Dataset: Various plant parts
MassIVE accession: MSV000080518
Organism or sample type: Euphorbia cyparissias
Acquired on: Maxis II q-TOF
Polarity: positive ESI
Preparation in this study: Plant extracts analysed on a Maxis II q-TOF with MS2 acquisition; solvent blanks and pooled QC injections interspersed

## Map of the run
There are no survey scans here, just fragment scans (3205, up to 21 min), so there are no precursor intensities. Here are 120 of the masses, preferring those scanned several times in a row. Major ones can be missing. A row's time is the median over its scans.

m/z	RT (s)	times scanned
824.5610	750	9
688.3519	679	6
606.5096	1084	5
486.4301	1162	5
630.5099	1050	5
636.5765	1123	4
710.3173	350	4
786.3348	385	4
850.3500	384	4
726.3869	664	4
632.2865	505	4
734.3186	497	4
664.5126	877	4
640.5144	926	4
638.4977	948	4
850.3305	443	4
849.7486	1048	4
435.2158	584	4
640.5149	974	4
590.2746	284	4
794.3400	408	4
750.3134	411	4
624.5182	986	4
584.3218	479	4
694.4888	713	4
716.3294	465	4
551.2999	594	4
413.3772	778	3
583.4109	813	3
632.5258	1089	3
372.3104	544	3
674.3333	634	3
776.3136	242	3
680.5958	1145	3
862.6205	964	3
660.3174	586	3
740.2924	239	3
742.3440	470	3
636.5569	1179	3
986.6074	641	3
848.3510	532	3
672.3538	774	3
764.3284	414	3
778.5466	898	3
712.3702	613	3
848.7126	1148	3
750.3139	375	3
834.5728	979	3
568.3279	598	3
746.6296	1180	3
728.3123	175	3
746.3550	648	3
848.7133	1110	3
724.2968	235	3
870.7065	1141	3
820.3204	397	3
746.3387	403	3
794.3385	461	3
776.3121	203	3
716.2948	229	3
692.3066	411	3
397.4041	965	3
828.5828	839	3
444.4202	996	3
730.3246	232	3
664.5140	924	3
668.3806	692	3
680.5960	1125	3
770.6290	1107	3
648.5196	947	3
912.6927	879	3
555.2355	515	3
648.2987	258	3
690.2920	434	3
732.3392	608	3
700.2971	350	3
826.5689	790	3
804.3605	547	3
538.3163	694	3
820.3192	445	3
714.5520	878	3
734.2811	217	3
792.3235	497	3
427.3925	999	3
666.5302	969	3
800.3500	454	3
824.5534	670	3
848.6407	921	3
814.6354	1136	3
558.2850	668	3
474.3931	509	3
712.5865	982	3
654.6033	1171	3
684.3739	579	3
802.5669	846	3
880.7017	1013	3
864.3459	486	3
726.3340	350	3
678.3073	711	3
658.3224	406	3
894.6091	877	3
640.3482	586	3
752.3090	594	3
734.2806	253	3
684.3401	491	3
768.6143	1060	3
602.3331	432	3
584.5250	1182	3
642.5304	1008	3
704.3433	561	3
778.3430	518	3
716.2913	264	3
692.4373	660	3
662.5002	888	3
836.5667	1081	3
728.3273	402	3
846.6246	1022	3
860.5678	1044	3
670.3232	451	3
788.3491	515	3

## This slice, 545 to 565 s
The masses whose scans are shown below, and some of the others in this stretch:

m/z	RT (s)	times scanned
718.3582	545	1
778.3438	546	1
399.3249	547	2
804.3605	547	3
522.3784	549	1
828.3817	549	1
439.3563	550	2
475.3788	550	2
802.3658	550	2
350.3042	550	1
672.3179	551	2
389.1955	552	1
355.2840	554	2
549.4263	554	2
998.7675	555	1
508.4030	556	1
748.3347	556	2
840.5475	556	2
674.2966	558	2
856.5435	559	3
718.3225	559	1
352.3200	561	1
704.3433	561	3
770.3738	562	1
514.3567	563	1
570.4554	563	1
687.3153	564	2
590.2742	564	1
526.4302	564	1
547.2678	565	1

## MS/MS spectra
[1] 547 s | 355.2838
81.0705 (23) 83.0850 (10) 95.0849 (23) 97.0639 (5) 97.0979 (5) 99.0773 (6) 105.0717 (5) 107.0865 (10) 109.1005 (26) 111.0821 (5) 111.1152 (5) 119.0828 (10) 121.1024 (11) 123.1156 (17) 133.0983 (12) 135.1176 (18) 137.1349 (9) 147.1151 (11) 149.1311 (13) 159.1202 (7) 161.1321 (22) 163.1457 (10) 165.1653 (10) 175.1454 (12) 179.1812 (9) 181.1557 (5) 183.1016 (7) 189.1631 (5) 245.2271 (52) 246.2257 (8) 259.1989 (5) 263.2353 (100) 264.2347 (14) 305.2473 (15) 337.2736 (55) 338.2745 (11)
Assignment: Lipid MG 18:2 (C21H38O4, [M+H]+), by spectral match. Double-bond position and branching are not determined.
Assigned peaks:
337.2736 C21H37O3+
263.2353 C18H31O+
245.2271 C18H29+
189.1631 C14H21+
161.1321 C12H17+
135.1176 C10H15+
123.1156 C9H15+
121.1024 C9H13+
109.1005 C8H13+
107.0865 C8H11+
97.0639 C6H9O+
95.0849 C7H11+
83.0850 C6H11+
81.0705 C6H9+

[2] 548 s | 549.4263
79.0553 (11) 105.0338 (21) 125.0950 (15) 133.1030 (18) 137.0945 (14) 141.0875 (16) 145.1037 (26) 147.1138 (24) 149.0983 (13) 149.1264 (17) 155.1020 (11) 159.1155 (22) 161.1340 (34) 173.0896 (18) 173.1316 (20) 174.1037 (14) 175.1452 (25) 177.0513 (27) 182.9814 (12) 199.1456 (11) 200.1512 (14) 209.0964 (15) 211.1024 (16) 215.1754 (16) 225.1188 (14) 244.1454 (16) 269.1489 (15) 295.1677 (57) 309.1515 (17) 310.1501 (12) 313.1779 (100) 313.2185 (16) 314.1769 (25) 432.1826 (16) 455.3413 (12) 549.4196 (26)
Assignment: Best ion formula, uncertain: C32H57N2O5+. This ion alone may not settle the call. Confidence 0.59.
Assigned peaks:
455.3413 C29H45NO3+•
313.1779 C15H25N2O5+
310.1501 C15H22N2O5+•
295.1677 C20H23O2+
269.1489 C13H21N2O4+
244.1454 C16H20O2+•
215.1754 C11H23N2O2+
209.0964 C15H13O+
199.1456 C10H19N2O2+
177.0513 C5H9N2O5+
175.1452 C8H19N2O2+
174.1037 C12H14O+•
173.1316 C13H17+
147.1138 C6H15N2O2+
125.0950 C8H13O+
105.0338 C7H5O+
79.0553 C6H7+

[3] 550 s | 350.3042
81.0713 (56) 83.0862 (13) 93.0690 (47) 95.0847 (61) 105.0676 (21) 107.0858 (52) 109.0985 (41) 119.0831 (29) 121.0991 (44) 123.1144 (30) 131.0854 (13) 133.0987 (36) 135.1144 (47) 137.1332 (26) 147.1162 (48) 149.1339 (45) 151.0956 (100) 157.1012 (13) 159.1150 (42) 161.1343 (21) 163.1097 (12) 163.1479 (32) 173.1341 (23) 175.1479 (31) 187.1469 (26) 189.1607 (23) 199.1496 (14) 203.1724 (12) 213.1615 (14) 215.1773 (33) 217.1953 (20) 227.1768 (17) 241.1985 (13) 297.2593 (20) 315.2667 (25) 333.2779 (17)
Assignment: Ion formula C22H40NO2+; adduct and structure open.

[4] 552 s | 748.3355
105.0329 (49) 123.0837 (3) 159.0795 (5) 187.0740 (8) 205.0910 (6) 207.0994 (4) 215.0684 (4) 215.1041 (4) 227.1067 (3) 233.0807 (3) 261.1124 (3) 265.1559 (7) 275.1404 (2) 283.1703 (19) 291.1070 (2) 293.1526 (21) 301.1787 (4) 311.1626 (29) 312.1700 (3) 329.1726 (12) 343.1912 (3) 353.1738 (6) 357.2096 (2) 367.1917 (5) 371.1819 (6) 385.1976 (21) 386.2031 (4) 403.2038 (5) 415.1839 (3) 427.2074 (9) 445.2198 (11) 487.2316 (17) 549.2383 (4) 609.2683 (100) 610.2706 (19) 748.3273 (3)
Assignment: Not annotated.

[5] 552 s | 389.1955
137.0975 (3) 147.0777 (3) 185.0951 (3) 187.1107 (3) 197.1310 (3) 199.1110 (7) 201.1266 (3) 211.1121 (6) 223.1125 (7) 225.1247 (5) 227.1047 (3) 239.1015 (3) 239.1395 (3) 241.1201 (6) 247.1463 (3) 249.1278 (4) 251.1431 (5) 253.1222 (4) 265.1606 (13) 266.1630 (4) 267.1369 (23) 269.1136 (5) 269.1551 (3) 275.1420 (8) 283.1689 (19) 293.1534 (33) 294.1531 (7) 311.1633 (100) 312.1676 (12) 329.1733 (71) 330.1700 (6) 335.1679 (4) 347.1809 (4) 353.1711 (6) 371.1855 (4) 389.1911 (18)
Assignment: Likely formula C22H28O6 ([M+H]+, ion C22H29O6+). Confidence 0.91. Likely class: Prenol lipids.
Assigned peaks:
329.1733 C20H25O4+
311.1633 C20H23O3+
293.1534 C20H21O2+
283.1689 C19H23O2+
275.1420 C20H19O+
267.1369 C18H19O2+
265.1606 C19H21O+
253.1222 C17H17O2+
251.1431 C18H19O+
223.1125 C16H15O+
211.1121 C15H15O+
199.1110 C14H15O+

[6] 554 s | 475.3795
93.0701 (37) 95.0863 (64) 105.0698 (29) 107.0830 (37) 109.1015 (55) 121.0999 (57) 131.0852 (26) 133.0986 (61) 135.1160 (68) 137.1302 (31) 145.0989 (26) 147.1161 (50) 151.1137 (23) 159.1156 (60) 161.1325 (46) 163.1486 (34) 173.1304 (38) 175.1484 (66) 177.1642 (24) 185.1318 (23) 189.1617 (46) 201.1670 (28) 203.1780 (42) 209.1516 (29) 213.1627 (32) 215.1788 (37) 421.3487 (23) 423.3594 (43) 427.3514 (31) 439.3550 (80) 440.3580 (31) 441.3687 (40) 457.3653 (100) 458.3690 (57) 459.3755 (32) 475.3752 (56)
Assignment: Ion formula C30H51O4+; adduct and structure open. Confidence 1.00.
Assigned peaks:
475.3752 C30H51O4+ (precursor)
457.3653 C30H49O3+
439.3550 C30H47O2+
421.3487 C30H45O+
215.1788 C16H23+
213.1627 C16H21+
203.1780 C15H23+
185.1318 C14H17+
177.1642 C13H21+
175.1484 C13H19+
163.1486 C12H19+
161.1325 C12H17+
159.1156 C12H15+
147.1161 C11H15+
135.1160 C10H15+
131.0852 C10H11+
109.1015 C8H13+
105.0698 C8H9+
95.0863 C7H11+
93.0701 C7H9+

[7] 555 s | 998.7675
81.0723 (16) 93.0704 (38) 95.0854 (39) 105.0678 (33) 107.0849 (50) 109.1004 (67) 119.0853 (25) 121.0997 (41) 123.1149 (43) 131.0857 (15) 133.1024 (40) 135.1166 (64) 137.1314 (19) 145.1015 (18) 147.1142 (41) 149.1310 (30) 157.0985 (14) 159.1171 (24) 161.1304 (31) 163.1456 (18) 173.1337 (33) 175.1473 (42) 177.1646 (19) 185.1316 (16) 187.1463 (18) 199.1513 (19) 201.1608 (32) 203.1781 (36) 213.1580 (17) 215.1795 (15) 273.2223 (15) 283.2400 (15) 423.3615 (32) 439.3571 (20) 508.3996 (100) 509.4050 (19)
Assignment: Small ions: 173.1337 C13H17+, 159.1171 C12H15+, 145.1015 C11H13+, 135.1166 C10H15+, 133.1024 C10H13+, 131.0857 C10H11+, 119.0853 C9H11+, 95.0854 C7H11+, 93.0704 C7H9+.

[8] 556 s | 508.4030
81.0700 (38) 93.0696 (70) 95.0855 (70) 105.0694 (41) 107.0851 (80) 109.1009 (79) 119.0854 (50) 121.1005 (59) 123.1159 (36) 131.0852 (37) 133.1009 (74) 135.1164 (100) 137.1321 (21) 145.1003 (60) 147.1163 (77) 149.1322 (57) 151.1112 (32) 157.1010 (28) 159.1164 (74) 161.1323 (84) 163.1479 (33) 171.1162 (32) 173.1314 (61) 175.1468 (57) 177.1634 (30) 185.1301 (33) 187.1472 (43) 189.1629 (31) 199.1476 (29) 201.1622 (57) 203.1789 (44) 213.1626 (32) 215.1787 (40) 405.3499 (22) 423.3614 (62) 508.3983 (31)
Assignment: Likely formula C30H50O5 ([M+NH4]+, ion C30H54NO5+). Confidence 0.97.
Assigned peaks:
508.3983 C30H54NO5+ (precursor)
215.1787 C16H23+
213.1626 C16H21+
203.1789 C15H23+
201.1622 C15H21+
199.1476 C15H19+
189.1629 C14H21+
187.1472 C14H19+
177.1634 C13H21+
175.1468 C13H19+
173.1314 C13H17+
171.1162 C13H15+
163.1479 C12H19+
161.1323 C12H17+
159.1164 C12H15+
157.1010 C12H13+
151.1112 C10H15O+
149.1322 C11H17+
147.1163 C11H15+
145.1003 C11H13+
137.1321 C10H17+
135.1164 C10H15+
133.1009 C10H13+
131.0852 C10H11+
123.1159 C9H15+
121.1005 C9H13+
119.0854 C9H11+
109.1009 C8H13+
107.0851 C8H11+
105.0694 C8H9+
95.0855 C7H11+
93.0696 C7H9+
81.0700 C6H9+

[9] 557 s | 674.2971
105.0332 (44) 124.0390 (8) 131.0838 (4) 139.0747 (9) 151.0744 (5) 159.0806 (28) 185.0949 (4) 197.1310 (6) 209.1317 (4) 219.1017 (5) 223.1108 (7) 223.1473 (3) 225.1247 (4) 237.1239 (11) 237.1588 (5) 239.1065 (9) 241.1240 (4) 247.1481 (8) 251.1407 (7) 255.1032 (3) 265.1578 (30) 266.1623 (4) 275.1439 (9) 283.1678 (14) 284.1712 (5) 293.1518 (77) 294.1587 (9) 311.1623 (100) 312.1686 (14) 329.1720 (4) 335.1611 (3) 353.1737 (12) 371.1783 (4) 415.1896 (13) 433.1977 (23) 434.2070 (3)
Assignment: Likely formula C38H40O10 ([M+NH4]+, ion C38H44NO10+). Confidence 0.98.
Assigned peaks:
433.1977 C27H29O5+
415.1896 C27H27O4+
353.1737 C22H25O4+
311.1623 C20H23O3+
293.1518 C20H21O2+
283.1678 C19H23O2+
275.1439 C20H19O+
265.1578 C19H21O+
247.1481 C19H19+
239.1065 C16H15O2+
223.1108 C16H15O+
219.1017 C13H15O3+
197.1310 C15H17+
159.0806 C11H11O+
151.0744 C9H11O2+
139.0747 C8H11O2+
105.0332 C7H5O+

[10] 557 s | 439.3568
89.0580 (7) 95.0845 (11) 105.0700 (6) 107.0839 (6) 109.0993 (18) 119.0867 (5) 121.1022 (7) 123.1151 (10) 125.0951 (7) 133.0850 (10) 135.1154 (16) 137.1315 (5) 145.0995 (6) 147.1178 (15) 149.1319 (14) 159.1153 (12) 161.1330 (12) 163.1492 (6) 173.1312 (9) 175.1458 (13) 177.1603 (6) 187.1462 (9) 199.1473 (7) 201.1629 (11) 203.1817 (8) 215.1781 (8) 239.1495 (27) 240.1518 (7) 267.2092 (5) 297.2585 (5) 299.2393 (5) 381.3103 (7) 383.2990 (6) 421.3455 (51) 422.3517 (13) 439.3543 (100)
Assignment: Ion formula C30H47O2+; adduct and structure open.

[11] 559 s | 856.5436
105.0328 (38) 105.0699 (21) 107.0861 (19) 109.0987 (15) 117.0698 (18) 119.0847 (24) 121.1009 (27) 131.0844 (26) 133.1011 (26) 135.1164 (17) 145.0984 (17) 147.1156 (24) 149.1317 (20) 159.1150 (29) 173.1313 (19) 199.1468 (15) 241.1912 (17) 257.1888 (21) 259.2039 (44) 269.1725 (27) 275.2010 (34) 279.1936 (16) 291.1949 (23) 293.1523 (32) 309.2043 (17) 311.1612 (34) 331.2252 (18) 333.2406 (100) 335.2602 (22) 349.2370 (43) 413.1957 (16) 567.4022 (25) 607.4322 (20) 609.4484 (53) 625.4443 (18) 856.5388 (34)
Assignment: Small ions: 135.1164 C10H15+, 133.1011 C10H13+, 121.1009 C9H13+, 117.0698 C9H9+, 107.0861 C8H11+, 105.0699 C8H9+.

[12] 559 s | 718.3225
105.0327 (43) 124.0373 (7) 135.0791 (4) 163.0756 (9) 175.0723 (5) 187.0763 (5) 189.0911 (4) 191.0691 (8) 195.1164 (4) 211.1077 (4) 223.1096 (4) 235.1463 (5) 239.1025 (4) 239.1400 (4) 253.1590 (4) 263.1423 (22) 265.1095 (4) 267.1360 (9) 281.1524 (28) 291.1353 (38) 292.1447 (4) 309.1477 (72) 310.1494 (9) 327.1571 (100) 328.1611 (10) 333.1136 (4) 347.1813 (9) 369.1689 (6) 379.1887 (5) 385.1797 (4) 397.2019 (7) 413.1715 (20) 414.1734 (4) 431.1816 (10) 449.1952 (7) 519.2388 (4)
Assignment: Best ion formula, uncertain: C38H49NNaO11+. This ion alone may not settle the call. Confidence 0.55.
Assigned peaks:
431.1816 C25H28NaO5+
397.2019 C24H29O5+
291.1353 C18H20NaO2+
195.1164 C15H15+
189.0911 C12H13O2+
187.0763 C12H11O2+
175.0723 C9H12NaO2+
163.0756 C10H11O2+
124.0373 C4H7NNaO2+
105.0327 C7H5O+

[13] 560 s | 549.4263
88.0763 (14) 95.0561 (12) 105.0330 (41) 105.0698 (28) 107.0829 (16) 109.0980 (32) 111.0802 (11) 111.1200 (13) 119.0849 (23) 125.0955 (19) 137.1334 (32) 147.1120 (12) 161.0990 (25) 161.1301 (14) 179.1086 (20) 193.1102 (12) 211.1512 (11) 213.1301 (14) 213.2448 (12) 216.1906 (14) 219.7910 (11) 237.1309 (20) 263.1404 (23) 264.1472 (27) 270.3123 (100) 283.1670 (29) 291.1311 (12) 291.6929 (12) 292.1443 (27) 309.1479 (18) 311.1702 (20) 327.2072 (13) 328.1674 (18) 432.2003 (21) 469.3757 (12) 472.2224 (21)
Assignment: Small ions: 147.1120 C6H15N2O2+, 137.1334 C10H17+, 105.0698 C8H9+, 88.0763 C4H10NO+.

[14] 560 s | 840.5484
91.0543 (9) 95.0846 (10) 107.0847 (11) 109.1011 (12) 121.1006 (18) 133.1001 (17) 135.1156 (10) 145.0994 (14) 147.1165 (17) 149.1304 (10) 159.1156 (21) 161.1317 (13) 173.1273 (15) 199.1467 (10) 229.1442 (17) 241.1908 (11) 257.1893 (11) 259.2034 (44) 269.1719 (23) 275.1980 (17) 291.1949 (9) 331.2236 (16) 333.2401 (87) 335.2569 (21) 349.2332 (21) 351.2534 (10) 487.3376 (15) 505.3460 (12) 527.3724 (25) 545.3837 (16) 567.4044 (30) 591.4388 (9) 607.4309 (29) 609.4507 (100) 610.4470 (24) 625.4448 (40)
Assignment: Small ions: 147.1165 C11H15+, 109.1011 C8H13+, 91.0543 C7H7+.

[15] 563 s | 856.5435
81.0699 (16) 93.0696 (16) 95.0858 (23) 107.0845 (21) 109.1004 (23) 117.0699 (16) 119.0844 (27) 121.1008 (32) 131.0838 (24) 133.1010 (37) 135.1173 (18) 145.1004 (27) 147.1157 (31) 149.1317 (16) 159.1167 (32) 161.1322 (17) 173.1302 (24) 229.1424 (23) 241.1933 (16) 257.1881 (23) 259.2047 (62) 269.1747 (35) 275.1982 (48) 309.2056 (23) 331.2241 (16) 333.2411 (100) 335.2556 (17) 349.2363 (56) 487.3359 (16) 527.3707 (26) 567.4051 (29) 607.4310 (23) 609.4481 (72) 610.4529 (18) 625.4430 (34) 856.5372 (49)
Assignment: Small ions: 161.1322 C12H17+, 159.1167 C12H15+, 135.1173 C10H15+, 133.1010 C10H13+, 121.1008 C9H13+, 117.0699 C9H9+, 95.0858 C7H11+, 93.0696 C7H9+, 81.0699 C6H9+.

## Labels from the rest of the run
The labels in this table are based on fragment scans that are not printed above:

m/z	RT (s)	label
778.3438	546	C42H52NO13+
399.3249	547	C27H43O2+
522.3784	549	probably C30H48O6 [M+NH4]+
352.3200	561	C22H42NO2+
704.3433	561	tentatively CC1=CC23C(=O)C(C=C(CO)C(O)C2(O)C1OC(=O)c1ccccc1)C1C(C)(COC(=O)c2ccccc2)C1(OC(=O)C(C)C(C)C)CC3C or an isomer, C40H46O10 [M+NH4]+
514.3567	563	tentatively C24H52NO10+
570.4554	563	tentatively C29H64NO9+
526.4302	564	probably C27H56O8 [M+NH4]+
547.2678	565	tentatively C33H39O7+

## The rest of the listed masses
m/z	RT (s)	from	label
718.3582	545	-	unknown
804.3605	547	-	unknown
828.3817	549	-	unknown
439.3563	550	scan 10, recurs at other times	probably C30H47O2+ (perhaps background, or a peak's tail)
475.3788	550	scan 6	C30H51O4+
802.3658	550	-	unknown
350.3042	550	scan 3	probably C22H40NO2+
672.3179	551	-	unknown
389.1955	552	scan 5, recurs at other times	probably C22H28O6 [M+H]+ (perhaps background, or a peak's tail)
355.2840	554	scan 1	putatively MG 18:2, C21H38O4 [M+H]+
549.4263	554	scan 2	tentatively C32H57N2O5+
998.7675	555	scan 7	unknown
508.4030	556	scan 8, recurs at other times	probably C30H50O5 [M+NH4]+ (perhaps background, or a peak's tail)
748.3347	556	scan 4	unknown
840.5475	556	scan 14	unknown
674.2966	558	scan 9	probably C38H40O10 [M+NH4]+
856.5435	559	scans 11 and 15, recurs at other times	unknown (perhaps background, or a peak's tail)
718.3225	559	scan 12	tentatively C38H49NNaO11+
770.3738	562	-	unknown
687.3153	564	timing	probably [M+H]+ of the molecule that gives 704.3433 (C40H46O10)
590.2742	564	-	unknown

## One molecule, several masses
- At 561 s, 2 masses probably come from one molecule, tentatively CC1=CC23C(=O)C(C=C(CO)C(O)C2(O)C1OC(=O)c1ccccc1)C1C(C)(COC(=O)c2ccccc2)C1(OC(=O)C(C)C(C)C)CC3C or an isomer (C40H46O10): 704.3433 [M+NH4]+ and 687.3153 [M+H]+.